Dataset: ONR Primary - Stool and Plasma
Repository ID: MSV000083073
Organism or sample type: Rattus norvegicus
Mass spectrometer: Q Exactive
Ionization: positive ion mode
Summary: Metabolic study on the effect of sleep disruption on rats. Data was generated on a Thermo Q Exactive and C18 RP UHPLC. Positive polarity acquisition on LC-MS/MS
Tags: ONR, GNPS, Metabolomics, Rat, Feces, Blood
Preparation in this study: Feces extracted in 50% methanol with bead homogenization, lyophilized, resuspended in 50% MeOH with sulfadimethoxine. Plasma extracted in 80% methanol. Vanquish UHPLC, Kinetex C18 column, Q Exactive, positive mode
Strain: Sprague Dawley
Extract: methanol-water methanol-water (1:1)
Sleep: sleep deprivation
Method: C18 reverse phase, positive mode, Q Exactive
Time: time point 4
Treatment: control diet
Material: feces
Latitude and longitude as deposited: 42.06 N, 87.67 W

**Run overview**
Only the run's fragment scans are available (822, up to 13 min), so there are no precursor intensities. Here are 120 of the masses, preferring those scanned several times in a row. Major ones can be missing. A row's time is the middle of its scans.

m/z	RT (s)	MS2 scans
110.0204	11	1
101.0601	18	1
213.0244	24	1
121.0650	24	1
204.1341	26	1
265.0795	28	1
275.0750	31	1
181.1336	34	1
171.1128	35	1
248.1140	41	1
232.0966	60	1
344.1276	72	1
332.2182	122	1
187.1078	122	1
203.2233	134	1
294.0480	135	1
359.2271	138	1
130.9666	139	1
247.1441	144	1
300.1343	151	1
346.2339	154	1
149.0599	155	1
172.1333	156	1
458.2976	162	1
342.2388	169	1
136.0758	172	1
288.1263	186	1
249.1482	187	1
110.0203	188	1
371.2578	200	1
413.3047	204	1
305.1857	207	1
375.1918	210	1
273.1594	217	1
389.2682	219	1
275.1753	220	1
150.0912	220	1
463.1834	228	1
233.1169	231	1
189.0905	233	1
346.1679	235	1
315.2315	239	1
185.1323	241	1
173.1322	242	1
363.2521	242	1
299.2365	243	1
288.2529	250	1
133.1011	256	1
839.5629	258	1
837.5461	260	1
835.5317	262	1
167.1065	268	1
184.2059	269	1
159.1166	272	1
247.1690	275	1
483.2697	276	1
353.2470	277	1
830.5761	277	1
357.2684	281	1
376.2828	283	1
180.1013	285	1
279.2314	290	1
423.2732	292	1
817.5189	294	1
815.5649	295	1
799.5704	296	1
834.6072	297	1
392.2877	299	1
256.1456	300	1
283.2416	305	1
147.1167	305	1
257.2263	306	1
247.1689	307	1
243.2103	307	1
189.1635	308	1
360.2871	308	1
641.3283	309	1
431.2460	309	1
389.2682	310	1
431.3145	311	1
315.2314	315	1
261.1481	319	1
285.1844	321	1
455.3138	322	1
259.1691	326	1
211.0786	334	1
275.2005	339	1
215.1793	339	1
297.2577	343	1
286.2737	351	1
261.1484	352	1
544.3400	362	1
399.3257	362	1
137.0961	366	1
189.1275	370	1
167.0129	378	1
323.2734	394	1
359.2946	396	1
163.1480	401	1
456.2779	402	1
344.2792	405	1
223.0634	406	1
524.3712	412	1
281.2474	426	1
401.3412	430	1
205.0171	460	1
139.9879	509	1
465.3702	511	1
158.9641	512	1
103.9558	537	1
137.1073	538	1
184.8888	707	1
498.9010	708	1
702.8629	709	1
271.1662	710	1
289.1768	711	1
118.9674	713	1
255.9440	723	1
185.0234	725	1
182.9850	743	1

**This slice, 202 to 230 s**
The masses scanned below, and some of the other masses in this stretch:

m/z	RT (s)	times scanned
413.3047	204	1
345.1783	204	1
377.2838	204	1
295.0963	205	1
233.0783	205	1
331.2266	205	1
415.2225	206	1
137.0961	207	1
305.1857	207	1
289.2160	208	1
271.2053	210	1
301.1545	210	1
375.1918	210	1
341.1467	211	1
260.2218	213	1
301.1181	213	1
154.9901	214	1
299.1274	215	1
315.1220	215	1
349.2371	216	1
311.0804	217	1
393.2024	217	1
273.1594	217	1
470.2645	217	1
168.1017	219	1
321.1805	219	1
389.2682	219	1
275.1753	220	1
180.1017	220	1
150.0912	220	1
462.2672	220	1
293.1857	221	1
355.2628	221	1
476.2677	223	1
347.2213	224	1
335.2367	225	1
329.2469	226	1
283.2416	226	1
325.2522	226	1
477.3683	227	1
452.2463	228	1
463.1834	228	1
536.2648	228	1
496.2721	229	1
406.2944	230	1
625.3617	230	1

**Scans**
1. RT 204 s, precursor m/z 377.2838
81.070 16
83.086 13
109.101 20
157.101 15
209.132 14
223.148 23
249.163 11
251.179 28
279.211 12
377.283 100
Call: The ion is C27H37O+. Class: Steroids and steroid derivatives.
Annotated peaks: m/z 81.070 C6H9+; m/z 83.086 C6H11+; m/z 109.101 C8H13+; m/z 157.101 C12H13+; m/z 209.132 C16H17+ (loss of C11H20O); m/z 223.148 C17H19+ (loss of C10H18O); m/z 251.179 C19H23+ (loss of C8H14O); m/z 279.211 C21H27+ (loss of C6H10O); m/z 377.283 precursor

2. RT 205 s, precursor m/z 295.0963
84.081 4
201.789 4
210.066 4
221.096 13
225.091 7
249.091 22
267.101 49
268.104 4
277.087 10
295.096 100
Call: The ion is C18H15O4+.
Annotated peaks: m/z 221.096 C16H13O+ (loss of C2H2O3); m/z 225.091 C15H13O2+ (loss of C3H2O2); m/z 249.091 C17H13O2+ (loss of CH2O2); m/z 267.101 C17H15O3+ (loss of CO); m/z 277.087 C18H13O3+ (loss of H2O); m/z 295.096 precursor

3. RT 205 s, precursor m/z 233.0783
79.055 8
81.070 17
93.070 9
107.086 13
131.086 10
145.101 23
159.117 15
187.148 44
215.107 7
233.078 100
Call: C11H14NaO4+; most likely C11H14O4 as [M+Na]+. No structure assigned.
Annotated peaks: m/z 79.055 C6H7+ (loss of C5H7NaO4); m/z 81.070 C6H9+ (loss of C5H5NaO4); m/z 93.070 C7H9+ (loss of C4H5NaO4); m/z 107.086 C8H11+ (loss of C3H3NaO4); m/z 131.086 C10H11+ (loss of CH3NaO4); m/z 233.078 precursor
Ranked candidates for C11H14O4 [M+Na]+: COc1ccc(CCC(=O)O)cc1OC (0.13); not listed (0.87)

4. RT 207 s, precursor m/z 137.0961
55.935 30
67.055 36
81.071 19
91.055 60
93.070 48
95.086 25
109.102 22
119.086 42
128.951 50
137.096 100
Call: The ion is C9H13O+.
Annotated peaks: m/z 67.055 C5H7+ (loss of C4H6O); m/z 81.071 C6H9+ (loss of C3H4O); m/z 91.055 C7H7+ (loss of C2H6O); m/z 93.070 C7H9+ (loss of C2H4O); m/z 95.086 C7H11+ (loss of C2H2O); m/z 109.102 C8H13+ (loss of CO); m/z 119.086 C9H11+ (loss of H2O); m/z 137.096 precursor

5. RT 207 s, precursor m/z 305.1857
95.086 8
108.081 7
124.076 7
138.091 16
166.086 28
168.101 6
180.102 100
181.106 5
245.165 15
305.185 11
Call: The ion is C17H25N2O3+.
Annotated peaks: m/z 95.086 C7H11+; m/z 108.081 C7H10N+ (loss of C10H15NO3); m/z 124.076 C7H10NO+ (loss of C10H15NO2); m/z 138.091 C8H12NO+ (loss of C9H13NO2); m/z 166.086 C9H12NO2+ (loss of C8H13NO); m/z 168.101 C9H14NO2+ (loss of C8H11NO); m/z 180.102 C10H14NO2+ (loss of C7H11NO); m/z 245.165 C15H21N2O+ (loss of C2H4O2); m/z 305.185 precursor

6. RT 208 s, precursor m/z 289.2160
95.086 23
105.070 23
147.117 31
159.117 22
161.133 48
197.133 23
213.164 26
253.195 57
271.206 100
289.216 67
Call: The ion is C19H29O2+.
Annotated peaks: m/z 95.086 C7H11+ (loss of C12H18O2); m/z 105.070 C8H9+ (loss of C11H20O2); m/z 147.117 C11H15+ (loss of C8H14O2); m/z 159.117 C12H15+ (loss of C7H14O2); m/z 161.133 C12H17+ (loss of C7H12O2); m/z 213.164 C16H21+ (loss of C3H8O2); m/z 253.195 C19H25+ (loss of 2 H2O); m/z 271.206 C19H27O+ (loss of H2O); m/z 289.216 precursor
Ranked candidates: CC12CC(O)C3C(CCC4CC(O)CCC43C)C1CCC2=O as [M+H-H2O]+ (0.17); Dehydroepiandrosterone, CC12CCC3C(CC=C4CC(O)CCC43C)C1CCC2=O as [M+H]+ (0.13); CC12CC(=O)C3C(CCC4CCCCC43C)C1CCC2=O as [M+H]+ (0.08); CC12CCCC1C1CCC3CC(=O)CCC3(C)C1C(=O)C2 as [M+H]+ (in silico) (0.03); not listed (0.59)

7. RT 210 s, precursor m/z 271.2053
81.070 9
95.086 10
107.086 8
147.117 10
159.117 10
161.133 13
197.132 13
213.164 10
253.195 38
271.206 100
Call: The ion is C19H27O+.
Annotated peaks: m/z 81.070 C6H9+ (loss of C13H18O); m/z 95.086 C7H11+ (loss of C12H16O); m/z 107.086 C8H11+ (loss of C11H16O); m/z 147.117 C11H15+ (loss of C8H12O); m/z 159.117 C12H15+ (loss of C7H12O); m/z 161.133 C12H17+ (loss of C7H10O); m/z 197.132 C15H17+ (loss of C4H10O); m/z 213.164 C16H21+ (loss of C3H6O); m/z 253.195 C19H25+ (loss of H2O); m/z 271.206 precursor

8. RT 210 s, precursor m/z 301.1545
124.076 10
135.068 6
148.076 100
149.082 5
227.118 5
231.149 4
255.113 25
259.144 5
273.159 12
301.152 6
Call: The ion is C17H21N2O3+.
Annotated peaks: m/z 124.076 C7H10NO+ (loss of C10H11NO2); m/z 148.076 C9H10NO+ (loss of C8H11NO2); m/z 227.118 C14H15N2O+ (loss of C3H6O2); m/z 255.113 C15H15N2O2+ (loss of C2H6O); m/z 259.144 C15H19N2O2+ (loss of C2H2O); m/z 301.152 precursor

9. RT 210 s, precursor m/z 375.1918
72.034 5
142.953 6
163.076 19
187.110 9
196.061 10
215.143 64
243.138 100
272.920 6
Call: Best ion formula, uncertain: C20H27N2O5+.
Annotated peaks: m/z 163.076 C10H11O2+; m/z 196.061 C9H10NO4+ (loss of C11H17NO); m/z 215.143 C15H19O+ (loss of C5H8N2O4); m/z 243.138 C16H19O2+ (loss of C4H8N2O3)

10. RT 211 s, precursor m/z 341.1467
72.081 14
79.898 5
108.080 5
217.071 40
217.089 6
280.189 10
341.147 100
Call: Best ion formula, uncertain: C17H22N2NaO4+.
Annotated peaks: m/z 72.081 C4H10N+; m/z 108.080 C7H10N+; m/z 217.071 C10H12NNaO3+•; m/z 217.089 C16H11N+•; m/z 341.147 precursor

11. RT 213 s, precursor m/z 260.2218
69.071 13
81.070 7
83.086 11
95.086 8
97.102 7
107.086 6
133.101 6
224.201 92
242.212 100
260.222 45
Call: C14H30NO3+; most likely C14H29NO3 as [M+H]+. No structure assigned. Class: Fatty Acyls.
Annotated peaks: m/z 69.071 C5H9+ (loss of C9H21NO3); m/z 81.070 C6H9+; m/z 83.086 C6H11+ (loss of C8H19NO3); m/z 95.086 C7H11+; m/z 97.102 C7H13+ (loss of C7H17NO3); m/z 107.086 C8H11+; m/z 133.101 C10H13+; m/z 224.201 C14H26NO+ (loss of 2 H2O); m/z 242.212 C14H28NO2+ (loss of H2O); m/z 260.222 precursor

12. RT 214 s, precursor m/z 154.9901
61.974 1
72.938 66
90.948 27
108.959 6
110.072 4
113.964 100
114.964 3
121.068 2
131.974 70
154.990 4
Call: Reads as inorganic or metal-containing ion.

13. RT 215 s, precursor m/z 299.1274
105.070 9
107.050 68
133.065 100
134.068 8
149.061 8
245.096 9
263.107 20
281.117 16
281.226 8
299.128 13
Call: Neutral formula C18H18O4 ([M+H]+); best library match Enterolactone, SMILES O=C1OCC(Cc2cccc(O)c2)C1Cc1cccc(O)c1. Regioisomers cannot be ruled out by MS2.
Annotated peaks: m/z 105.070 C8H9+ (loss of C10H10O4); m/z 107.050 C7H7O+ from *Cc1cccc(O)c1; m/z 133.065 C9H9O+ (loss of C9H10O3); m/z 149.061 C9H9O2+ (loss of C9H10O2); m/z 245.096 C18H13O+ (loss of 3 H2O); m/z 263.107 C18H15O2+ (loss of 2 H2O); m/z 281.117 C18H17O3+ (loss of H2O); m/z 299.128 precursor

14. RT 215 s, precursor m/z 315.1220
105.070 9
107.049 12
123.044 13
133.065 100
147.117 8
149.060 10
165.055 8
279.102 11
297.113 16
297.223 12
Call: C18H19O5+; most likely C18H18O5 as [M+H]+. No structure assigned. Class: Furanoid lignans.
Annotated peaks: m/z 105.070 C8H9+; m/z 107.049 C7H7O+; m/z 123.044 C7H7O2+ (loss of C11H12O3); m/z 133.065 C9H9O+ (loss of C9H10O4); m/z 147.117 C11H15+ (loss of C7H4O5); m/z 149.060 C9H9O2+ (loss of C9H10O3); m/z 165.055 C9H9O3+ (loss of C9H10O2); m/z 279.102 C18H15O3+ (loss of 2 H2O); m/z 297.113 C18H17O4+ (loss of H2O)
Ranked candidates for C18H18O5 [M+H]+: 5-Hydroxyenterolactone, O=C1OCC(Cc2cccc(O)c2)C1Cc1cc(O)cc(O)c1 (0.26); 4'-Hydroxyenterolactone, O=C1OCC(Cc2ccc(O)c(O)c2)C1Cc1cccc(O)c1 (0.10); 4-Hydroxyenterolactone, O=C1OCC(Cc2cccc(O)c2)C1Cc1ccc(O)c(O)c1 (0.08); 6'-Hydroxyenterolactone, O=C1OCC(Cc2cc(O)ccc2O)C1Cc1cccc(O)c1 (0.04); 6-Hydroxyenterolactone, O=C1OCC(Cc2cccc(O)c2)C1Cc1cc(O)ccc1O (0.04); not listed (0.48)

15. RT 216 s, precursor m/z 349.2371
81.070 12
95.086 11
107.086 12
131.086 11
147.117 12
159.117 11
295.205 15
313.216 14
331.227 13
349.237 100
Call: Tentatively Alfadolone, CC12CC(=O)C3C(CCC4CC(O)CCC43C)C1CCC2C(=O)CO or a related isomer (C21H32O4, [M+H]+).
Annotated peaks: m/z 81.070 C6H9+; m/z 95.086 C7H11+; m/z 107.086 C8H11+; m/z 131.086 C10H11+; m/z 147.117 C11H15+; m/z 159.117 C12H15+ (loss of C9H18O4); m/z 295.205 C21H27O+ (loss of 3 H2O); m/z 313.216 C21H29O2+ (loss of 2 H2O); m/z 331.227 C21H31O3+ (loss of H2O); m/z 349.237 precursor
Ranked candidates for C21H32O4 [M+H]+: Alfadolone, CC12CC(=O)C3C(CCC4CC(O)CCC43C)C1CCC2C(=O)CO (0.29); CC(=O)C1(O)CCC2C3CCC4CC(O)CCC4(C)C3C(=O)CC21C (0.20); CC(=O)C1CCC2C3CCC4CC(O)C(O)CC4(C)C3C(=O)CC12C (0.07); not listed (0.44)

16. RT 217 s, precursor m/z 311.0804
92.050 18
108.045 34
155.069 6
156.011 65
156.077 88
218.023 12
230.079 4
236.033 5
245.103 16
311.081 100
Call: C12H14N4O4S, seen as [M+H]+. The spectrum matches Sulfadimethoxine, c1(OC)nc(NS(=O)(=O)c2ccc(N)cc2)cc(OC)n1 (MSI level 2). Ambiguous: Sulfadoxine (COc1ncnc(NS(=O)(=O)c2ccc(N)cc2)c1OC) fits too. Belongs to Benzenoids > Benzene and substituted derivatives.
Annotated peaks: m/z 92.050 C6H6N+; m/z 108.045 C6H6NO+; m/z 156.011 C6H6NO2S+ (loss of C6H9N3O2); m/z 156.077 C6H10N3O2+ (loss of C6H5NO2S); m/z 218.023 C6H8N3O4S+ (loss of C6H7N); m/z 245.103 C12H13N4O2+ (loss of H2O2S); m/z 311.081 precursor

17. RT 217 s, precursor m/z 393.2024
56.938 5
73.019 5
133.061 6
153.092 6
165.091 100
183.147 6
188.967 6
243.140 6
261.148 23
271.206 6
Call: Appears at about the same time as scan 15, and together they fit one molecule, C21H32O4, as [M+H]+ there and [M+2Na-H]+ here. From this scan alone: C20H29N2O6+; most likely C20H28N2O6 as [M+H]+. No structure assigned.
Annotated peaks: m/z 133.061 C4H9N2O3+; m/z 153.092 C9H13O2+; m/z 165.091 C10H13O2+; m/z 261.148 C16H21O3+ (loss of C4H8N2O3); m/z 271.206 C19H27O+ (loss of CH2N2O5)
Ranked candidates for C20H28N2O6 [M+H]+: Cc1c(C)c2c(c(C)c1O)CCC(C)(CCC(=O)NC(CC(N)=O)C(=O)O)O2 (in silico) (0.18); not listed (0.82)

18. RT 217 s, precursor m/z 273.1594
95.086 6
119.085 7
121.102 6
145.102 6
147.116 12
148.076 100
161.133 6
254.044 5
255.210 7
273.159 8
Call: Best ion formula, uncertain: C16H21N2O2+.
Annotated peaks: m/z 95.086 C7H11+ (loss of C9H10N2O2); m/z 119.085 C9H11+ (loss of C7H10N2O2); m/z 121.102 C9H13+ (loss of C7H8N2O2); m/z 145.102 C11H13+ (loss of C5H8N2O2); m/z 147.116 C11H15+ (loss of C5H6N2O2); m/z 148.076 C9H10NO+ (loss of C7H11NO); m/z 161.133 C12H17+ (loss of C4H4N2O2); m/z 273.159 precursor

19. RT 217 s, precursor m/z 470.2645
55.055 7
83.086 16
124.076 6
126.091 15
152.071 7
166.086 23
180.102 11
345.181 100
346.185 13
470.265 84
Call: Best ion formula, uncertain: C26H36N3O5+. May be an in-source fragment.
Annotated peaks: m/z 55.055 C4H7+; m/z 83.086 C6H11+; m/z 124.076 C7H10NO+; m/z 126.091 C7H12NO+; m/z 152.071 C8H10NO2+; m/z 166.086 C9H12NO2+; m/z 180.102 C10H14NO2+; m/z 345.181 C19H25N2O4+ (loss of C7H11NO); m/z 470.265 precursor

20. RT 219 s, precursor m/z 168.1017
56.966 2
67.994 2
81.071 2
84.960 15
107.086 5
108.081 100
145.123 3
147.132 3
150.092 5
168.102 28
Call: C9H14NO2+; most likely C9H13NO2 as [M+H]+. No structure assigned.
Annotated peaks: m/z 107.086 C8H11+ (loss of CH3NO2); m/z 108.081 C7H10N+ (loss of C2H4O2); m/z 150.092 C9H12NO+ (loss of H2O); m/z 168.102 precursor

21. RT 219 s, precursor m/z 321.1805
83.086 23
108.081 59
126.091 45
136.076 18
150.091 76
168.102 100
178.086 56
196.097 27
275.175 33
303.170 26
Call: C17H25N2O4+; most likely C17H24N2O4 as [M+H]+. No structure assigned.
Annotated peaks: m/z 83.086 C6H11+; m/z 108.081 C7H10N+; m/z 126.091 C7H12NO+ (loss of C10H13NO3); m/z 136.076 C8H10NO+ (loss of C9H15NO3); m/z 150.091 C9H12NO+ (loss of C8H13NO3); m/z 168.102 C9H14NO2+ (loss of C8H11NO2); m/z 178.086 C10H12NO2+ (loss of C7H13NO2); m/z 196.097 C10H14NO3+ (loss of C7H11NO); m/z 275.175 C16H23N2O2+ (loss of CH2O2); m/z 303.170 C17H23N2O3+ (loss of H2O)

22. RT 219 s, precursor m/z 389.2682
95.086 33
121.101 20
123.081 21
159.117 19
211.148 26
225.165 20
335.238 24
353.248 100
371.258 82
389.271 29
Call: C24H37O4+; most likely C24H40O6 as [M+H-2H2O]+. No structure assigned. Class: Steroids and steroid derivatives.
Annotated peaks: m/z 95.086 C7H11+; m/z 121.101 C9H13+; m/z 123.081 C8H11O+; m/z 159.117 C12H15+; m/z 211.148 C16H19+ (loss of C8H18O4); m/z 225.165 C17H21+ (loss of C7H16O4); m/z 335.238 C24H31O+ (loss of 3 H2O); m/z 353.248 C24H33O2+ (loss of 2 H2O); m/z 371.258 C24H35O3+ (loss of H2O); m/z 389.271 precursor
Ranked candidates: 3beta,7alpha,12alpha-Trihydroxychol-5-en-24-oic Acid, CC(CCC(=O)O)C1CCC2C3C(O)C=C4CC(O)CCC4(C)C3CC(O)C12C as [M+H-H2O]+ (0.11); CC(CCC(=O)O)C1CCC2C3C(O)C(O)C4CC(O)CCC4(C)C3CC(O)C12C as [M+H-2H2O]+ (0.05); CC(CCC(=O)O)C1CCC2C3C(=O)C(O)C4CC(O)CCC4(C)C3CCC12C as [M+H-H2O]+ (0.04); not listed (0.80)

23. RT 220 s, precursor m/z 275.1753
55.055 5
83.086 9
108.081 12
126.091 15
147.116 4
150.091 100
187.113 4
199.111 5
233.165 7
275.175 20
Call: C16H23N2O2+; most likely C16H22N2O2 as [M+H]+. No structure assigned.
Annotated peaks: m/z 55.055 C4H7+; m/z 83.086 C6H11+ (loss of C10H12N2O2); m/z 108.081 C7H10N+ (loss of C9H13NO2); m/z 126.091 C7H12NO+ (loss of C9H11NO); m/z 150.091 C9H12NO+ (loss of C7H11NO); m/z 233.165 C14H21N2O+ (loss of C2H2O); m/z 275.175 precursor

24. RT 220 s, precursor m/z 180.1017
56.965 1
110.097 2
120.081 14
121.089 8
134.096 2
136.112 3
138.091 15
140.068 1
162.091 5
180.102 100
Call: The ion is C10H14NO2+.
Annotated peaks: m/z 110.097 C7H12N+ (loss of C3H2O2); m/z 120.081 C8H10N+ (loss of C2H4O2); m/z 121.089 C8H11N+•; m/z 134.096 C9H12N+ (loss of CH2O2); m/z 136.112 C9H14N+ (loss of CO2); m/z 138.091 C8H12NO+ (loss of C2H2O); m/z 162.091 C10H12NO+ (loss of H2O); m/z 180.102 precursor

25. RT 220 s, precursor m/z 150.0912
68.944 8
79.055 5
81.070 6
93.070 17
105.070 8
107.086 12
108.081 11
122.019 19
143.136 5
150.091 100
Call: C9H12NO+; most likely C9H11NO as [M+H]+. No structure assigned.
Annotated peaks: m/z 79.055 C6H7+ (loss of C3H5NO); m/z 81.070 C6H9+ (loss of C3H3NO); m/z 93.070 C7H9+ (loss of C2H3NO); m/z 105.070 C8H9+ (loss of CH3NO); m/z 107.086 C8H11+ (loss of HNCO); m/z 108.081 C7H10N+ (loss of C2H2O); m/z 150.091 precursor

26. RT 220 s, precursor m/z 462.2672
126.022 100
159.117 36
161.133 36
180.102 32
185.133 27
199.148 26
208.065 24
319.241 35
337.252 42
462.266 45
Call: Best ion formula, uncertain: C26H40NO4S+.
Annotated peaks: m/z 126.022 C2H8NO3S+; m/z 159.117 C12H15+; m/z 161.133 C12H17+; m/z 180.102 C10H14NO2+; m/z 185.133 C14H17+; m/z 199.148 C15H19+; m/z 208.065 C7H14NO4S+; m/z 337.252 C24H33O+ (loss of C2H7NO3S); m/z 462.266 precursor

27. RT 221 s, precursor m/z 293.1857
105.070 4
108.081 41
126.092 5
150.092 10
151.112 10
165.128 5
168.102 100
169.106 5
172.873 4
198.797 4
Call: The ion is C16H25N2O3+.
Annotated peaks: m/z 105.070 C8H9+ (loss of C8H16N2O3); m/z 108.081 C7H10N+ (loss of C9H15NO3); m/z 126.092 C7H12NO+ (loss of C9H13NO2); m/z 150.092 C9H12NO+ (loss of C7H13NO2); m/z 151.112 C10H15O+ (loss of C6H10N2O2); m/z 165.128 C11H17O+ (loss of C5H8N2O2); m/z 168.102 C9H14NO2+ (loss of C7H11NO)

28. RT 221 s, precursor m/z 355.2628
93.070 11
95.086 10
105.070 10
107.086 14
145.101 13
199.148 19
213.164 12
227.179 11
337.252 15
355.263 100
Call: The ion is C24H35O2+. Class: Steroids and steroid derivatives.
Annotated peaks: m/z 93.070 C7H9+; m/z 95.086 C7H11+; m/z 105.070 C8H9+; m/z 107.086 C8H11+; m/z 145.101 C11H13+; m/z 199.148 C15H19+ (loss of C9H16O2); m/z 213.164 C16H21+ (loss of C8H14O2); m/z 227.179 C17H23+ (loss of C7H12O2); m/z 337.252 C24H33O+ (loss of H2O); m/z 355.263 precursor

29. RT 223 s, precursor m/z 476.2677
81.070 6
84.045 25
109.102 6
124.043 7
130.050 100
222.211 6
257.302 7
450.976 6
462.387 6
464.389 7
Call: Tentative formulas, best first: C23H42NO7S+ 0.59. Assuming C23H42NO7S+: peaks explained: 130.050 C5H8NO3+, 124.043 C3H10NO2S+, 109.102 C8H13+, 84.045 C4H6NO+, 81.070 C6H9+.

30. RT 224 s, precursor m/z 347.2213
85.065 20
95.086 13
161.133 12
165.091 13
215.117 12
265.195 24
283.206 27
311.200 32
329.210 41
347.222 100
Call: The ion is C21H31O4+.
Annotated peaks: m/z 85.065 C5H9O+; m/z 95.086 C7H11+; m/z 161.133 C12H17+ (loss of C9H14O4); m/z 165.091 C10H13O2+ (loss of C11H18O2); m/z 265.195 C20H25+; m/z 283.206 C20H27O+ (loss of CH2O2 + H2O); m/z 347.222 precursor

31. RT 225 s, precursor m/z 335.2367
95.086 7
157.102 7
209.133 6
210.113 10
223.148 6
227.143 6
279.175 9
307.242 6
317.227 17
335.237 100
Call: The ion is C24H31O+.
Annotated peaks: m/z 95.086 C7H11+; m/z 157.102 C12H13+ (loss of C12H18O); m/z 209.133 C16H17+ (loss of C8H14O); m/z 223.148 C17H19+ (loss of C7H12O); m/z 227.143 C16H19O+ (loss of C8H12); m/z 279.175 C20H23O+ (loss of C4H8); m/z 307.242 C23H31+ (loss of CO); m/z 317.227 C24H29+ (loss of H2O); m/z 335.237 precursor

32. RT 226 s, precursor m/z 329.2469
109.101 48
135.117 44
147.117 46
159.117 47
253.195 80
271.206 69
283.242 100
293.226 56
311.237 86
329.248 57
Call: The ion is C22H33O2+.
Annotated peaks: m/z 109.101 C8H13+; m/z 135.117 C10H15+ (loss of C12H18O2); m/z 147.117 C11H15+ (loss of C11H18O2); m/z 159.117 C12H15+ (loss of C10H18O2); m/z 253.195 C19H25+ (loss of C3H8O2); m/z 271.206 C19H27O+ (loss of C3H6O); m/z 283.242 C21H31+ (loss of CH2O2); m/z 293.226 C22H29+ (loss of 2 H2O); m/z 311.237 C22H31O+ (loss of H2O); m/z 329.248 precursor

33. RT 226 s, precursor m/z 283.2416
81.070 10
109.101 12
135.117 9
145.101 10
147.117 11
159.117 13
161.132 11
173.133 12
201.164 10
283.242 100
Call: The ion is C21H31+.
Annotated peaks: m/z 81.070 C6H9+; m/z 109.101 C8H13+ (loss of C13H18); m/z 135.117 C10H15+ (loss of C11H16); m/z 145.101 C11H13+ (loss of C10H18); m/z 147.117 C11H15+ (loss of C10H16); m/z 159.117 C12H15+ (loss of C9H16); m/z 173.133 C13H17+ (loss of C8H14); m/z 201.164 C15H21+ (loss of C6H10); m/z 283.242 precursor
Ranked candidates for C21H34O2 [M+H-2H2O]+: C=CC1CCC2C3C(O)CC4CC(O)CCC4(C)C3CCC12C (0.08); C=CC1CCC2C3CCC4CC(O)CCC4(C)C3CC(O)C12C (0.08); not listed (0.84)

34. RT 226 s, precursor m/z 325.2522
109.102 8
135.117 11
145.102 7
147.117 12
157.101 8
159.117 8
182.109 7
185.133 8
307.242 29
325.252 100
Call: The ion is C23H33O+. Class: Steroids and steroid derivatives.
Annotated peaks: m/z 109.102 C8H13+; m/z 135.117 C10H15+ (loss of C13H18O); m/z 145.102 C11H13+ (loss of C12H20O); m/z 147.117 C11H15+ (loss of C12H18O); m/z 157.101 C12H13+ (loss of C11H20O); m/z 159.117 C12H15+ (loss of C11H18O); m/z 182.109 C14H14+•; m/z 185.133 C14H17+ (loss of C9H16O); m/z 307.242 C23H31+ (loss of H2O); m/z 325.252 precursor

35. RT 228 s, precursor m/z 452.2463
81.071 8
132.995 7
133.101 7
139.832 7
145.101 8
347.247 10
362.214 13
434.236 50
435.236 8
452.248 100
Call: Neutral losses: H2O to 434.236. Tentative formulas, best first: C24H38NO5S+ 0.69. If right, neutral C24H37NO5S, [M+H]+. Assuming C24H38NO5S+: peaks explained: 434.236 C24H36NO4S+, 145.101 C11H13+, 133.101 C10H13+, 132.995 C4H5O3S+, 81.071 C6H9+.

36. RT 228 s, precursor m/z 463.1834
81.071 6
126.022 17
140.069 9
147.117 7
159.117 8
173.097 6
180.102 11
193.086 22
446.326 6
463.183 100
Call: Tentatively Diferuloyl putrescine, COc1cc(C=CC(=O)NCCCCNC(=O)C=Cc2ccc(O)c(OC)c2)ccc1O (C24H28N2O6, [M+Na]+). Class: Cinnamic acids and derivatives. This scan alone may not settle the call.
Annotated peaks: m/z 81.071 C6H9+; m/z 140.069 C5H11NNaO2+; m/z 147.117 C11H15+; m/z 159.117 C12H15+; m/z 173.097 C12H13O+; m/z 180.102 C10H14NO2+; m/z 193.086 C11H13O3+; m/z 463.183 precursor
Ranked candidates for C24H28N2O6 [M+Na]+: Diferuloyl putrescine, COc1cc(C=CC(=O)NCCCCNC(=O)C=Cc2ccc(O)c(OC)c2)ccc1O (0.59); COc1ccc(C=CC(=O)NCCCCNC(=O)C=Cc2ccc(OC)c(O)c2)cc1O (0.04); not listed (0.37)

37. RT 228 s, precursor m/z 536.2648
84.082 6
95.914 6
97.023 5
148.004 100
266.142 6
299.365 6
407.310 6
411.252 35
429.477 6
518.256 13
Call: Tentatively CC(CCC(=O)NCCS(=O)(=O)O)C1CCC2C3C(O)CC4CC(O)CCC4(C)C3CC(=O)C12C or a related isomer (C26H43NO7S, [M+Na]+).
Annotated peaks: m/z 84.082 C5H10N+; m/z 266.142 C11H24NO4S+; m/z 411.252 C24H36NaO4+ (loss of C2H7NO3S); m/z 518.256 C26H41NNaO6S+ (loss of H2O)

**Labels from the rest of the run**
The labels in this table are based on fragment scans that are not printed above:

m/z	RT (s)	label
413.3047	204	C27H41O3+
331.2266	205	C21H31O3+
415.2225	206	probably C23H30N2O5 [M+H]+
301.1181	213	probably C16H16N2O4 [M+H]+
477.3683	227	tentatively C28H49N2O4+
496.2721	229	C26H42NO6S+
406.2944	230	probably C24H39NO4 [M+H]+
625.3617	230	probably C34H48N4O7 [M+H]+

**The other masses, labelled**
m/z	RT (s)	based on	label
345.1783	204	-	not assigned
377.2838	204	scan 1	C27H37O+
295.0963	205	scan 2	C18H15O4+
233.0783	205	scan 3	probably C11H14O4 [M+Na]+
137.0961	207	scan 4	C9H13O+
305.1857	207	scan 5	C17H25N2O3+
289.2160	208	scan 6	C19H29O2+
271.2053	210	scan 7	C19H27O+
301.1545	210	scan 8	C17H21N2O3+
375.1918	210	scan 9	tentatively C20H27N2O5+
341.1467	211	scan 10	tentatively C17H22N2NaO4+
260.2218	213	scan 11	probably C14H29NO3 [M+H]+
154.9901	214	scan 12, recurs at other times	probably an inorganic or metal-containing ion (perhaps background, or a peak's tail)
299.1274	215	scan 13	putatively Enterolactone, C18H18O4 [M+H]+
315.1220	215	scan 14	probably C18H18O5 [M+H]+
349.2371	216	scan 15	tentatively Alfadolone or an isomer, C21H32O4 [M+H]+
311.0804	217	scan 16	putatively Sulfadimethoxine or an isomer, C12H14N4O4S [M+H]+, often an added standard
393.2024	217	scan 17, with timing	probably C20H28N2O6 [M+H]+, though it may just be [M+2Na-H]+ of the molecule that gives 349.2371 (tentatively Alfadolone or an isomer)
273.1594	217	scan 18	tentatively C16H21N2O2+
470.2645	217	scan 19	tentatively C26H36N3O5+
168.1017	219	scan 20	probably C9H13NO2 [M+H]+
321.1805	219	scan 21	probably C17H24N2O4 [M+H]+
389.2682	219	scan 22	probably C24H40O6 [M+H-2H2O]+
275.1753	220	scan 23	probably C16H22N2O2 [M+H]+
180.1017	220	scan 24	C10H14NO2+
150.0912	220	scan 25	probably C9H11NO [M+H]+
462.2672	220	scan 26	tentatively C26H40NO4S+
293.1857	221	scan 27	C16H25N2O3+
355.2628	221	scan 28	C24H35O2+
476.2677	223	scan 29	not assigned
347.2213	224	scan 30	C21H31O4+
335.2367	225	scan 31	C24H31O+
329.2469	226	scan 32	C22H33O2+
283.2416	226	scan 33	C21H31+
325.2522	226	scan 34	C23H33O+
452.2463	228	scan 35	not assigned
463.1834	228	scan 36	tentatively Diferuloyl putrescine, C24H28N2O6 [M+Na]+
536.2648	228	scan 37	tentatively CC(CCC(=O)NCCS(=O)(=O)O)C1CCC2C3C(O)CC4CC(O)CCC4(C)C3CC(=O)C12C or an isomer, C26H43NO7S [M+Na]+